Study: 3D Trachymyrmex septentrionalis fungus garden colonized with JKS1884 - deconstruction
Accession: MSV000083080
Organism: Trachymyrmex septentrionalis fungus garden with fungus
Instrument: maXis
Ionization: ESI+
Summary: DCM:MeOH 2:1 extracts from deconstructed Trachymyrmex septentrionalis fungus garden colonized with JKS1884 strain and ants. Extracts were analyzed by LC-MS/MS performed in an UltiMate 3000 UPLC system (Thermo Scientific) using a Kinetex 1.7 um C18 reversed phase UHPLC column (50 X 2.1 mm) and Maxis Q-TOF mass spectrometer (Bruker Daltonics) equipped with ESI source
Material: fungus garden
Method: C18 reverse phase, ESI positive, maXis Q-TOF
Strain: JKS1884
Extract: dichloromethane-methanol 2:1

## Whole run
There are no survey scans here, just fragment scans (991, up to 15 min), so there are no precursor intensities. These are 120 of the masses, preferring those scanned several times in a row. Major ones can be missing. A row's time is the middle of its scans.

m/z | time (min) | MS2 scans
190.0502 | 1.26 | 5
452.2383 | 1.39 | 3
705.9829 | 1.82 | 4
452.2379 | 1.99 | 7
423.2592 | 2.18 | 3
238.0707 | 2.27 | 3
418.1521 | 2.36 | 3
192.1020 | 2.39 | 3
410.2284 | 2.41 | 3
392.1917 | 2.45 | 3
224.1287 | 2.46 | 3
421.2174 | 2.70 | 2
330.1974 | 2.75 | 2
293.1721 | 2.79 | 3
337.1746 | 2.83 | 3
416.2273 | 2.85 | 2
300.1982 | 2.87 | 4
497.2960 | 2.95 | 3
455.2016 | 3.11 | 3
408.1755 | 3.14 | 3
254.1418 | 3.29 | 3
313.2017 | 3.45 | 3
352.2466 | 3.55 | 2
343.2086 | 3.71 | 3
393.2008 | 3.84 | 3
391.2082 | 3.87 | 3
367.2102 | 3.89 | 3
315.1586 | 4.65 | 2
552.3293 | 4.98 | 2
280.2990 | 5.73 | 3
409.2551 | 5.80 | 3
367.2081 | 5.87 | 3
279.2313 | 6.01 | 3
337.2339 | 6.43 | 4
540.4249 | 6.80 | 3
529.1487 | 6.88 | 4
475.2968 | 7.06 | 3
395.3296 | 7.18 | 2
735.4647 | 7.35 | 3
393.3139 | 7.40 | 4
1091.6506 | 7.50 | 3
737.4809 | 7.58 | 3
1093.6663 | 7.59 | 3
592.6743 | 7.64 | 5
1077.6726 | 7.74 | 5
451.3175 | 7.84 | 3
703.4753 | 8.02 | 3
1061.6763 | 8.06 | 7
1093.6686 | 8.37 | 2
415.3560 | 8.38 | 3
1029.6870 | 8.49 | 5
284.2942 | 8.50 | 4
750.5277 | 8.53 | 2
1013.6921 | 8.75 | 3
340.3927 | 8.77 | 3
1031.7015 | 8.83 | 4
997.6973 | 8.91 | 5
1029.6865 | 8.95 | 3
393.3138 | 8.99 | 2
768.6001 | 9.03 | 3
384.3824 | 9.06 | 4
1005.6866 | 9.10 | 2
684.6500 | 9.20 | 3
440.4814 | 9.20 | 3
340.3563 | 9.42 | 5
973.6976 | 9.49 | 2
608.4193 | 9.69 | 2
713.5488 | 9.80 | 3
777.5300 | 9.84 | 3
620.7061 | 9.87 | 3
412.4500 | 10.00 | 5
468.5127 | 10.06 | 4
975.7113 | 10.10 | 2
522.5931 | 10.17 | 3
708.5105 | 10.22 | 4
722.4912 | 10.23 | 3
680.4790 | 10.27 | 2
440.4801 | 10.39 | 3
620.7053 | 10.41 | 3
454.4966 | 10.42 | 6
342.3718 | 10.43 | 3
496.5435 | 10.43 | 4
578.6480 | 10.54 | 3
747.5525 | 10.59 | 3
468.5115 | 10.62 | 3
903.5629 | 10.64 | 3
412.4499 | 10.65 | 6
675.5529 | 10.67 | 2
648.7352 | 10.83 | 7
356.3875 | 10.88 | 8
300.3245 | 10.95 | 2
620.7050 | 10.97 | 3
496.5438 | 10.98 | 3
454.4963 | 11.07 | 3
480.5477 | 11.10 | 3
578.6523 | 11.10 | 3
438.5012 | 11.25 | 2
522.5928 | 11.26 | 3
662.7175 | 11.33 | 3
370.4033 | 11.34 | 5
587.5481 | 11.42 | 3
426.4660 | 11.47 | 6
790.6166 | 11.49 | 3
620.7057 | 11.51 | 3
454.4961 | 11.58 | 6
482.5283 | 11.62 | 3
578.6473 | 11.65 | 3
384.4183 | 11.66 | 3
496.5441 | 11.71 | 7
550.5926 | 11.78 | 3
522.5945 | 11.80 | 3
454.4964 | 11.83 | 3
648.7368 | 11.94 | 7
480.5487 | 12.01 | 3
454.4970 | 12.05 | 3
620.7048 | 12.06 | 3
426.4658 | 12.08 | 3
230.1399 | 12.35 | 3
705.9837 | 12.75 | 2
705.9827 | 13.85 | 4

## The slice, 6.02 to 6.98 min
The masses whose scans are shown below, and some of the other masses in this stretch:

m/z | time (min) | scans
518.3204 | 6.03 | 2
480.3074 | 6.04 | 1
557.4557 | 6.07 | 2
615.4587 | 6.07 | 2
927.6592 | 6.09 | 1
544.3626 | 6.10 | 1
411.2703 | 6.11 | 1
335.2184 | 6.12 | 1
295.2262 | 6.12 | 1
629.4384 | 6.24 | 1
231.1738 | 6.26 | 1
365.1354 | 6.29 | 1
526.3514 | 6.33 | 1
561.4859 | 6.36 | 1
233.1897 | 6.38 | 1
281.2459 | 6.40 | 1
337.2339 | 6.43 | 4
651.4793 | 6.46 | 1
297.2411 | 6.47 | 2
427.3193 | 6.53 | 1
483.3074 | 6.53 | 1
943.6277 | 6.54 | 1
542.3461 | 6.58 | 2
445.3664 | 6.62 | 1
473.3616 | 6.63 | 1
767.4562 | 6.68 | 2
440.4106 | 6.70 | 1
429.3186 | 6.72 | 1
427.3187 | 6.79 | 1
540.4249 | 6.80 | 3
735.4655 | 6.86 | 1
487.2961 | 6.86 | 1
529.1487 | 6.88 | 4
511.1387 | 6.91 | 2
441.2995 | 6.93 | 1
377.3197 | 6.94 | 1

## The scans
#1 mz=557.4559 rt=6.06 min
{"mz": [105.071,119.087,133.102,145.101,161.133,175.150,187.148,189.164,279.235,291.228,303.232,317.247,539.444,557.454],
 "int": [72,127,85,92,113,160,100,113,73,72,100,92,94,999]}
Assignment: Tentative composition C36H61O4+. Confidence 0.81.
Assigned peaks:
557.454 = C36H61O4+ precursor
539.444 = C36H59O3+ (H2O lost)
317.247 = C21H33O2+
303.232 = C20H31O2+
189.164 = C14H21+
187.148 = C14H19+
161.133 = C12H17+
145.101 = C11H13+
133.102 = C10H13+

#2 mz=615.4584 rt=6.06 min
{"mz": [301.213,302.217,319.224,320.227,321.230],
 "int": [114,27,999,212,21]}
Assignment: Ion formula C36H64NaO6+; adduct and structure open. Confidence 0.96. Likely class: Fatty Acyls.
Assigned peaks:
319.224 = C18H32NaO3+

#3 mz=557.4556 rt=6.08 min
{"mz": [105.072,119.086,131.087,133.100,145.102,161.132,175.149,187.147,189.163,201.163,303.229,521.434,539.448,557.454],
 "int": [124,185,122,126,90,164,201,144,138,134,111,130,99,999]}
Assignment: Tentative composition C36H61O4+. Confidence 0.81.
Assigned peaks:
557.454 = C36H61O4+ precursor
539.448 = C36H59O3+ (H2O lost)
521.434 = C36H57O2+ (2 H2O lost)
201.163 = C15H21+
189.163 = C14H21+
175.149 = C13H19+
161.132 = C12H17+
145.102 = C11H13+
119.086 = C9H11+

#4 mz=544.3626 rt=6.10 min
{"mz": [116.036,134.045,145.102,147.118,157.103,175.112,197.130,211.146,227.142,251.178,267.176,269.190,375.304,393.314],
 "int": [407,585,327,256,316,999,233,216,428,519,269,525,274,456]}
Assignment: Tentative composition C32H50NO6+. Confidence 0.58.
Assigned peaks:
393.314 = C28H41O+
375.304 = C28H39+
269.190 = C19H25O+
267.176 = C19H23O+
175.112 = C12H15O+
145.102 = C11H13+
134.045 = C4H8NO4+

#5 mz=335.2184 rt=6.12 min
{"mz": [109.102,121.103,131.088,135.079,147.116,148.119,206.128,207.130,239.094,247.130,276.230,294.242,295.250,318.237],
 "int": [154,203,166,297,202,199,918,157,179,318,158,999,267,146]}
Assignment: Tentative composition C18H32NaO4+. This scan alone may not settle the call. Some main peaks are unassigned, so the spectrum may be mixed.

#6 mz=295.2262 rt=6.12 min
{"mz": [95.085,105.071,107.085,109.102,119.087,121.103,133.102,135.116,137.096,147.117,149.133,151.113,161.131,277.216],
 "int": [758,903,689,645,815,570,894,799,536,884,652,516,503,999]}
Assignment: Tentative composition C18H31O3+. Confidence 0.80.
Assigned peaks:
277.216 = C18H29O2+ (H2O lost)
151.113 = C10H15O+
149.133 = C11H17+
147.117 = C11H15+
137.096 = C9H13O+
133.102 = C10H13+
109.102 = C8H13+
107.085 = C8H11+
105.071 = C8H9+
95.085 = C7H11+

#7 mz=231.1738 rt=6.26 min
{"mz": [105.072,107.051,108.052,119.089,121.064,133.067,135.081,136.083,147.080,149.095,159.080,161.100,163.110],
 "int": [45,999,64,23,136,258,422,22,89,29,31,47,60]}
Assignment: Ion formula C16H23O+; adduct and structure open. This scan alone may not settle the call. Some main peaks are unassigned, so the spectrum may be mixed.

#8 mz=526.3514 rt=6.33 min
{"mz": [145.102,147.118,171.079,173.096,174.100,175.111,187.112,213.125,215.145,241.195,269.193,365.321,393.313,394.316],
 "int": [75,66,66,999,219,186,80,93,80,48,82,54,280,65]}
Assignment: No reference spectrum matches. No confident formula. Fragments with one fitting formula: 147.118 C11H15+, 145.102 C11H13+.

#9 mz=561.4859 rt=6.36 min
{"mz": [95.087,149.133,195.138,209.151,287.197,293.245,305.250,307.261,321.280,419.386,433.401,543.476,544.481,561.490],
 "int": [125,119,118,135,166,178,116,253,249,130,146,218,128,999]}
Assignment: Ion formula C36H65O4+; adduct and structure open. This scan alone may not settle the call.

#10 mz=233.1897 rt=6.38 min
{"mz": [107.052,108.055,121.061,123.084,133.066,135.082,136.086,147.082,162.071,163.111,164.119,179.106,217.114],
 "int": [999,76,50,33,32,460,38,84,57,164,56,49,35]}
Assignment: Tentative composition C16H25O+. This scan alone may not settle the call. Some main peaks are unassigned, so the spectrum may be mixed.

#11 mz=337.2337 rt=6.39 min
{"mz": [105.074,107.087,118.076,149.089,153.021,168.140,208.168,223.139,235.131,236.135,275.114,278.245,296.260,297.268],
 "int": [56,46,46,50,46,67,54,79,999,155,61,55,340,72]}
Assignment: [M+Na]+ of C18H34O4; best candidate, uncertain: Dibutyl sebacate, CCCCOC(=O)CCCCCCCCC(=O)OCCCC. Confidence 0.58.
Assigned peaks:
235.131 = C12H20NaO3+
Chance of each structure for C18H34O4 [M+Na]+:
0.58 Dibutyl sebacate, CCCCOC(=O)CCCCCCCCC(=O)OCCCC
0.42 none of these

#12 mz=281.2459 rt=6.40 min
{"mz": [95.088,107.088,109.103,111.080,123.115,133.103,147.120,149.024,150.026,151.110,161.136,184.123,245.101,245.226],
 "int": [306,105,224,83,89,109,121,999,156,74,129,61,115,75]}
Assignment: Ion formula C18H33O2+; adduct and structure open. This scan alone may not settle the call. Some main peaks are unassigned, so the spectrum may be mixed.

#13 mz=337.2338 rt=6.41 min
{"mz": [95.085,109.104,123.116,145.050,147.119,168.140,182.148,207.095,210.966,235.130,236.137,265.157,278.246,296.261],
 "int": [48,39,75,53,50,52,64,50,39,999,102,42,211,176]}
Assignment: [M+Na]+ of C18H34O4; best candidate, uncertain: Dibutyl sebacate, CCCCOC(=O)CCCCCCCCC(=O)OCCCC. Confidence 0.58.
Assigned peaks:
235.130 = C12H20NaO3+
145.050 = C6H9O4+
123.116 = C9H15+
95.085 = C7H11+
Chance of each structure for C18H34O4 [M+Na]+:
0.58 Dibutyl sebacate, CCCCOC(=O)CCCCCCCCC(=O)OCCCC
0.04 Octadecanedioic acid, O=C(O)CCCCCCCCCCCCCCCCC(=O)O
0.38 none of these

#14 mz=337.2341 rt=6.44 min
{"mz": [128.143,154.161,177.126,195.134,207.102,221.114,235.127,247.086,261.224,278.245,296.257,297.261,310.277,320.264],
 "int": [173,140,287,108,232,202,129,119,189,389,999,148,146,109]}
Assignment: Tentative composition C18H34NaO4+. This scan alone may not settle the call. Some main peaks are unassigned, so the spectrum may be mixed.

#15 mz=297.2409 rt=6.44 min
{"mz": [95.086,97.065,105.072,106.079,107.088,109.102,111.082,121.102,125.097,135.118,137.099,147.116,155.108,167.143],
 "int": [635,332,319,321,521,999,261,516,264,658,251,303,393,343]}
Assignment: Ion formula C18H33O3+; adduct and structure open. Confidence 0.99.
Assigned peaks:
167.143 = C11H19O+
155.108 = C9H15O2+
135.118 = C10H15+
125.097 = C8H13O+
121.102 = C9H13+
109.102 = C8H13+
106.079 = C8H10+•
97.065 = C6H9O+
95.086 = C7H11+

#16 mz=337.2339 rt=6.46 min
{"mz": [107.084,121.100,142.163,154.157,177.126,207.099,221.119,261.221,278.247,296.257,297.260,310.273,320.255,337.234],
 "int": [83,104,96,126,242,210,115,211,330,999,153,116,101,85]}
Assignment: Tentative composition C18H34NaO4+. This scan alone may not settle the call. Some main peaks are unassigned, so the spectrum may be mixed.

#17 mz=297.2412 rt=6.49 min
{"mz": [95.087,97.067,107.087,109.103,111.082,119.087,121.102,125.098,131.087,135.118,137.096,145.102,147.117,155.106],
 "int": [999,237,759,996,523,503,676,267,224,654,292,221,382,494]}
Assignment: Ion formula C18H33O3+; adduct and structure open.

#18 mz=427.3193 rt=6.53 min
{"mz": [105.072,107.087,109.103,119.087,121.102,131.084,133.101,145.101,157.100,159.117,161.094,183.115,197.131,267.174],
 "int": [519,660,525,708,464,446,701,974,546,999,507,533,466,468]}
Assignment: Tentative composition C28H43O3+.

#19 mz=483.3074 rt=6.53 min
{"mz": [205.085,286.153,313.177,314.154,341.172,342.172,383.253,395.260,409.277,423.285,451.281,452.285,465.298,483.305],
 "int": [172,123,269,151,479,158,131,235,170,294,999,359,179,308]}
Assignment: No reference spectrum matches. No confident formula. Mass differences fit H2O to 465.298, CH4O to 451.281.

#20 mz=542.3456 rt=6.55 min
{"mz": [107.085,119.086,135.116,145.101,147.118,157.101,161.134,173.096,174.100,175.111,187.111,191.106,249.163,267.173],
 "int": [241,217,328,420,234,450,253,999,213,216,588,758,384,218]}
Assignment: Tentative composition C32H48NO6+. This scan alone may not settle the call. Confidence 0.78.
Assigned peaks:
249.163 = C19H21+
187.111 = C13H15O+
173.096 = C12H13O+
161.134 = C12H17+
157.101 = C12H13+
147.118 = C11H15+
145.101 = C11H13+
135.116 = C10H15+
119.086 = C9H11+
107.085 = C8H11+

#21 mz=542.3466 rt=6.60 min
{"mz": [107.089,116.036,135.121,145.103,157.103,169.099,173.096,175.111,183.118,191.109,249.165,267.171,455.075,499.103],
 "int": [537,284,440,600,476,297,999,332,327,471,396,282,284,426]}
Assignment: Tentative composition C32H48NO6+. This scan alone may not settle the call. Some main peaks are unassigned, so the spectrum may be mixed.

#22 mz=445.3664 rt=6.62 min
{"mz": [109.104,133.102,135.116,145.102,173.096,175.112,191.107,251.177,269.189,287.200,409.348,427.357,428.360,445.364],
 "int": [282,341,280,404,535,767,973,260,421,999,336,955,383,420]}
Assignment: Likely formula C29H48O3 ([M+H]+, ion C29H49O3+). Confidence 0.84. Likely class: Steroids and steroid derivatives.
Assigned peaks:
445.364 = C29H49O3+ precursor
427.357 = C29H47O2+ (H2O lost)
409.348 = C29H45O+ (2 H2O lost)
287.200 = C19H27O2+
191.107 = C12H15O2+
175.112 = C12H15O+
173.096 = C12H13O+
145.102 = C11H13+
135.116 = C10H15+
133.102 = C10H13+

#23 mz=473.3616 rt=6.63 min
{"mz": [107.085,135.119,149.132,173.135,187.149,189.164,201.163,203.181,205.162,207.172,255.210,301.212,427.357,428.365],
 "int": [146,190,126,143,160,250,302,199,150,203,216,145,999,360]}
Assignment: Ion formula C30H49O4+; adduct and structure open. Confidence 1.00. Likely class: Prenol lipids.
Assigned peaks:
428.365 = C29H48O2+•
427.357 = C29H47O2+ (CH2O2 lost)
201.163 = C15H21+
189.164 = C14H21+
187.149 = C14H19+
149.132 = C11H17+
107.085 = C8H11+
Chance of each structure for C30H48O4 [M+H]+:
0.09 Maslinic acid, CC1(C)CCC2(C(=O)O)CCC3(C)C(=CCC4C5(C)CC(O)C(O)C(C)(C)C5CCC43C)C2C1
0.07 Hederagenin, CC1(C)CCC2(C(=O)O)CCC3(C)C(=CCC4C5(C)CCC(O)C(C)(CO)C5CCC43C)C2C1
0.05 Corosolic acid, CC1CCC2(C(=O)O)CCC3(C)C(=CCC4C5(C)CC(O)C(O)C(C)(C)C5CCC43C)C2C1C
0.04 Pomolic acid, CC1CCC2(C(=O)O)CCC3(C)C(=CCC4C5(C)CCC(O)C(C)(C)C5CCC43C)C2C1(C)O
0.75 none of these

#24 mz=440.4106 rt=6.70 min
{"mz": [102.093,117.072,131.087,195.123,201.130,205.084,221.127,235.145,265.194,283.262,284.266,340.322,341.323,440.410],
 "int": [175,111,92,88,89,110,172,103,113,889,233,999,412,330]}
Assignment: Likely formula C27H53NO3 ([M+H]+, ion C27H54NO3+). This scan alone may not settle the call. Confidence 0.85.
Assigned peaks:
440.410 = C27H54NO3+ precursor
340.322 = C21H42NO2+
283.262 = C18H35O2+
102.093 = C5H12NO+
Chance of each structure for C27H53NO3 [M+H]+:
0.16 CCCCCCCCCCCCCCCC(=O)OCCN1C(C)(C)CC(O)CC1(C)C (in silico)
0.84 none of these

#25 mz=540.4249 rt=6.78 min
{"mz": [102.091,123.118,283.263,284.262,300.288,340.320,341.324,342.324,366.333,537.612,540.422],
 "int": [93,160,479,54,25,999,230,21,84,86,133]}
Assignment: Likely formula C31H57NO6 ([M+H]+, ion C31H58NO6+). Confidence 0.81. Likely class: Fatty Acyls.
Assigned peaks:
540.422 = C31H58NO6+ precursor
340.320 = C21H42NO2+
283.263 = C18H35O2+
123.118 = C9H15+
102.091 = C5H12NO+
Chance of each structure for C31H57NO6 [M+H]+:
0.23 CCCCCCCCCCCCCCCC(=O)OCCN1C(C)(C)CC(OC(=O)CCC(=O)O)CC1(C)C (in silico)
0.77 none of these

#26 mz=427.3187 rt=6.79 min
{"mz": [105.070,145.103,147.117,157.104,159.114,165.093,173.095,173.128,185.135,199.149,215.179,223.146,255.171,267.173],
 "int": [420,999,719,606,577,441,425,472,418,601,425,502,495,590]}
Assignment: Tentative composition C28H43O3+. This scan alone may not settle the call.

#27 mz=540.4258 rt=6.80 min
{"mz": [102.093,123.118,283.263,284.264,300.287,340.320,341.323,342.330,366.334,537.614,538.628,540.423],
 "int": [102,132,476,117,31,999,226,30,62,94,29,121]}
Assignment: Likely formula C31H57NO6 ([M+H]+, ion C31H58NO6+). Confidence 0.81. Likely class: Fatty Acyls.
Assigned peaks:
540.423 = C31H58NO6+ precursor
340.320 = C21H42NO2+
283.263 = C18H35O2+
123.118 = C9H15+
Chance of each structure for C31H57NO6 [M+H]+:
0.23 CCCCCCCCCCCCCCCC(=O)OCCN1C(C)(C)CC(OC(=O)CCC(=O)O)CC1(C)C (in silico)
0.77 none of these

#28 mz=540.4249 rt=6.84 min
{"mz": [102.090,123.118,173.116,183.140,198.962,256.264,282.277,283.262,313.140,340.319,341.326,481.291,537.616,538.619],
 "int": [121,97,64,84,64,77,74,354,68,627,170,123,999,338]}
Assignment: Ion formula C31H58NO6+; adduct and structure open. This scan alone may not settle the call. Some main peaks are unassigned, so the spectrum may be mixed.

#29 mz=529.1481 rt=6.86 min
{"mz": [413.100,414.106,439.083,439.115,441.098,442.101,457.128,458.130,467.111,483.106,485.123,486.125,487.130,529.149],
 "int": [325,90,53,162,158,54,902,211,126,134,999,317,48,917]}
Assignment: Likely formula C30H24O9 ([M+H]+, ion C30H25O9+). This scan alone may not settle the call. Confidence 0.84.
Assigned peaks:
529.149 = C30H25O9+ precursor
485.123 = C28H21O8+ (C2H4O lost)
483.106 = C28H19O8+ (C2H6O lost)
467.111 = C28H19O7+ (C2H6O2 lost)
457.128 = C27H21O7+ (C3H4O2 lost)
441.098 = C26H17O7+ (C4H8O2 lost)
439.083 = C26H15O7+ (C4H10O2 lost)
413.100 = C25H17O6+
Chance of each structure:
0.21 Chrysoaphin-sl-1, CC1OC(C)C2OC3=CC(=O)c4c(O)c5c6c7c8c9c(c(O)c1c2c9c3c47)C(=O)CC8(O)OC6C(C)OC5C as [M+H]+
0.10 xanthoaphin, CC1OC(C)C2OC3(O)CC(=O)c4c(O)c5c6c7c8c9c(c(O)c1c2c9c3c47)C(=O)CC8(O)OC6C(C)OC5C as [M+H-H2O]+
0.69 none of these

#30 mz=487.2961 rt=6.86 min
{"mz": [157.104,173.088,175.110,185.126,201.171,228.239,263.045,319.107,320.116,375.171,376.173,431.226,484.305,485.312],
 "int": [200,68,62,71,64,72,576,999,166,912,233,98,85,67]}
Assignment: Ion formula C29H44O4P+; adduct and structure open. This scan alone may not settle the call.

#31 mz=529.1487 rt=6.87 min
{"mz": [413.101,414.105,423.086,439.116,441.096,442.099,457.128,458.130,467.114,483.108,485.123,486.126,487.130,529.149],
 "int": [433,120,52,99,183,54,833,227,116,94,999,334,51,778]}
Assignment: Likely formula C30H24O9 ([M+H]+, ion C30H25O9+). This scan alone may not settle the call. Confidence 0.83.
Assigned peaks:
529.149 = C30H25O9+ precursor
485.123 = C28H21O8+ (C2H4O lost)
483.108 = C28H19O8+ (C2H6O lost)
467.114 = C28H19O7+ (C2H6O2 lost)
457.128 = C27H21O7+ (C3H4O2 lost)
441.096 = C26H17O7+ (C4H8O2 lost)
439.116 = C27H19O6+ (C3H6O3 lost)
423.086 = C26H15O6+
413.101 = C25H17O6+
Chance of each structure:
0.21 Chrysoaphin-sl-1, CC1OC(C)C2OC3=CC(=O)c4c(O)c5c6c7c8c9c(c(O)c1c2c9c3c47)C(=O)CC8(O)OC6C(C)OC5C as [M+H]+
0.10 xanthoaphin, CC1OC(C)C2OC3(O)CC(=O)c4c(O)c5c6c7c8c9c(c(O)c1c2c9c3c47)C(=O)CC8(O)OC6C(C)OC5C as [M+H-H2O]+
0.69 none of these

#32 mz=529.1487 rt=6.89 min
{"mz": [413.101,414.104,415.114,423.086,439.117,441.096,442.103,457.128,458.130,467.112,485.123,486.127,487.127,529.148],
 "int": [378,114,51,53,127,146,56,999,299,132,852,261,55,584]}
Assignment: Likely formula C30H24O9 ([M+H]+, ion C30H25O9+). This scan alone may not settle the call. Confidence 0.83.
Assigned peaks:
529.148 = C30H25O9+ precursor
485.123 = C28H21O8+ (C2H4O lost)
467.112 = C28H19O7+ (C2H6O2 lost)
457.128 = C27H21O7+ (C3H4O2 lost)
441.096 = C26H17O7+ (C4H8O2 lost)
439.117 = C27H19O6+ (C3H6O3 lost)
423.086 = C26H15O6+
413.101 = C25H17O6+
Chance of each structure:
0.21 Chrysoaphin-sl-1, CC1OC(C)C2OC3=CC(=O)c4c(O)c5c6c7c8c9c(c(O)c1c2c9c3c47)C(=O)CC8(O)OC6C(C)OC5C as [M+H]+
0.10 xanthoaphin, CC1OC(C)C2OC3(O)CC(=O)c4c(O)c5c6c7c8c9c(c(O)c1c2c9c3c47)C(=O)CC8(O)OC6C(C)OC5C as [M+H-H2O]+
0.69 none of these

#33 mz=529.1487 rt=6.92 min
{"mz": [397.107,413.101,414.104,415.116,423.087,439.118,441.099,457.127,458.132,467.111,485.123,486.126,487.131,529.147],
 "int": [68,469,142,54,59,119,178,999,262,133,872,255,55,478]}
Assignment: Tentative composition C30H25O9+. This scan alone may not settle the call. Confidence 0.73.
Assigned peaks:
529.147 = C30H25O9+ precursor
485.123 = C28H21O8+ (C2H4O lost)
467.111 = C28H19O7+ (C2H6O2 lost)
457.127 = C27H21O7+ (C3H4O2 lost)
441.099 = C26H17O7+ (C4H8O2 lost)
439.118 = C27H19O6+ (C3H6O3 lost)
423.087 = C26H15O6+
413.101 = C25H17O6+
397.107 = C25H17O5+
Chance of each structure:
0.16 Chrysoaphin-sl-1, CC1OC(C)C2OC3=CC(=O)c4c(O)c5c6c7c8c9c(c(O)c1c2c9c3c47)C(=O)CC8(O)OC6C(C)OC5C as [M+H]+
0.08 xanthoaphin, CC1OC(C)C2OC3(O)CC(=O)c4c(O)c5c6c7c8c9c(c(O)c1c2c9c3c47)C(=O)CC8(O)OC6C(C)OC5C as [M+H-H2O]+
0.76 none of these

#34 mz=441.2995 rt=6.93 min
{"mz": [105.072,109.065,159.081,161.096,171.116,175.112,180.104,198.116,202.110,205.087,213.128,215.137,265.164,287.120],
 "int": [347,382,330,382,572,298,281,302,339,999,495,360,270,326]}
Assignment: Tentative composition C28H41O4+. Some main peaks are unassigned, so the spectrum may be mixed.

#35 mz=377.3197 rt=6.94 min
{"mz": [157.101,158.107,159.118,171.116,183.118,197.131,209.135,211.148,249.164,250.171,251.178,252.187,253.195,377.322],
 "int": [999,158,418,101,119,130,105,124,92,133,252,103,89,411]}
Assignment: Tentative composition C28H41+. Confidence 0.75.
Assigned peaks:
377.322 = C28H41+ precursor
253.195 = C19H25+
252.187 = C19H24+•
251.178 = C19H23+
250.171 = C19H22+•
249.164 = C19H21+
211.148 = C16H19+
159.118 = C12H15+
157.101 = C12H13+

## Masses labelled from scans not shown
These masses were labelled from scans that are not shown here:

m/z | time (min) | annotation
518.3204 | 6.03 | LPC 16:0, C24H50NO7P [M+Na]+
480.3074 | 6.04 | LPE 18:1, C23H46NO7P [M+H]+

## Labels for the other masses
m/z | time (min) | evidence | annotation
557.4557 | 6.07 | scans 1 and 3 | tentatively C36H61O4+
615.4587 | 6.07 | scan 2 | C36H64NaO6+
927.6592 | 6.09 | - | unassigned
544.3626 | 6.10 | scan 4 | tentatively C32H50NO6+
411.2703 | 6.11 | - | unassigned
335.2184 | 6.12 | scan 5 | tentatively C18H32NaO4+ (the spectrum may be mixed)
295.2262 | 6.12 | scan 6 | tentatively C18H31O3+
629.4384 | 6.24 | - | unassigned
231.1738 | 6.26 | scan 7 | probably C16H23O+ (the spectrum may be mixed)
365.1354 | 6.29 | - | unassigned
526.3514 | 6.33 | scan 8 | unassigned
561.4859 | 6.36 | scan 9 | probably C36H65O4+
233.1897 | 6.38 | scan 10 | tentatively C16H25O+ (the spectrum may be mixed)
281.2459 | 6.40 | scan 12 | probably C18H33O2+ (the spectrum may be mixed)
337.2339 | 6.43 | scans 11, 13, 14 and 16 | tentatively Dibutyl sebacate, C18H34O4 [M+Na]+, usually a lab contaminant
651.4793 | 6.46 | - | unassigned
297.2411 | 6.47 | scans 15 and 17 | C18H33O3+
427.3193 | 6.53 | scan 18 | tentatively C28H43O3+
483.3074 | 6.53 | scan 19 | unassigned
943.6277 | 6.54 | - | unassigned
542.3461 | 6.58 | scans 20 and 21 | tentatively C32H48NO6+
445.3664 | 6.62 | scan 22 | probably C29H48O3 [M+H]+
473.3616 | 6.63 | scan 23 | C30H49O4+
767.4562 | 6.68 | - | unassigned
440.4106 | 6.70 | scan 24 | probably C27H53NO3 [M+H]+
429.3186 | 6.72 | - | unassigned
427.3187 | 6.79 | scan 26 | tentatively C28H43O3+
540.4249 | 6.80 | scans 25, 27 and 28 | probably C31H57NO6 [M+H]+
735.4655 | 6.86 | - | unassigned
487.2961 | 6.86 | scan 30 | probably C29H44O4P+
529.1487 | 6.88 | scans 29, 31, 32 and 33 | probably C30H24O9 [M+H]+
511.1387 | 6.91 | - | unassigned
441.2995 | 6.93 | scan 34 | tentatively C28H41O4+ (the spectrum may be mixed)
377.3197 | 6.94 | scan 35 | tentatively C28H41+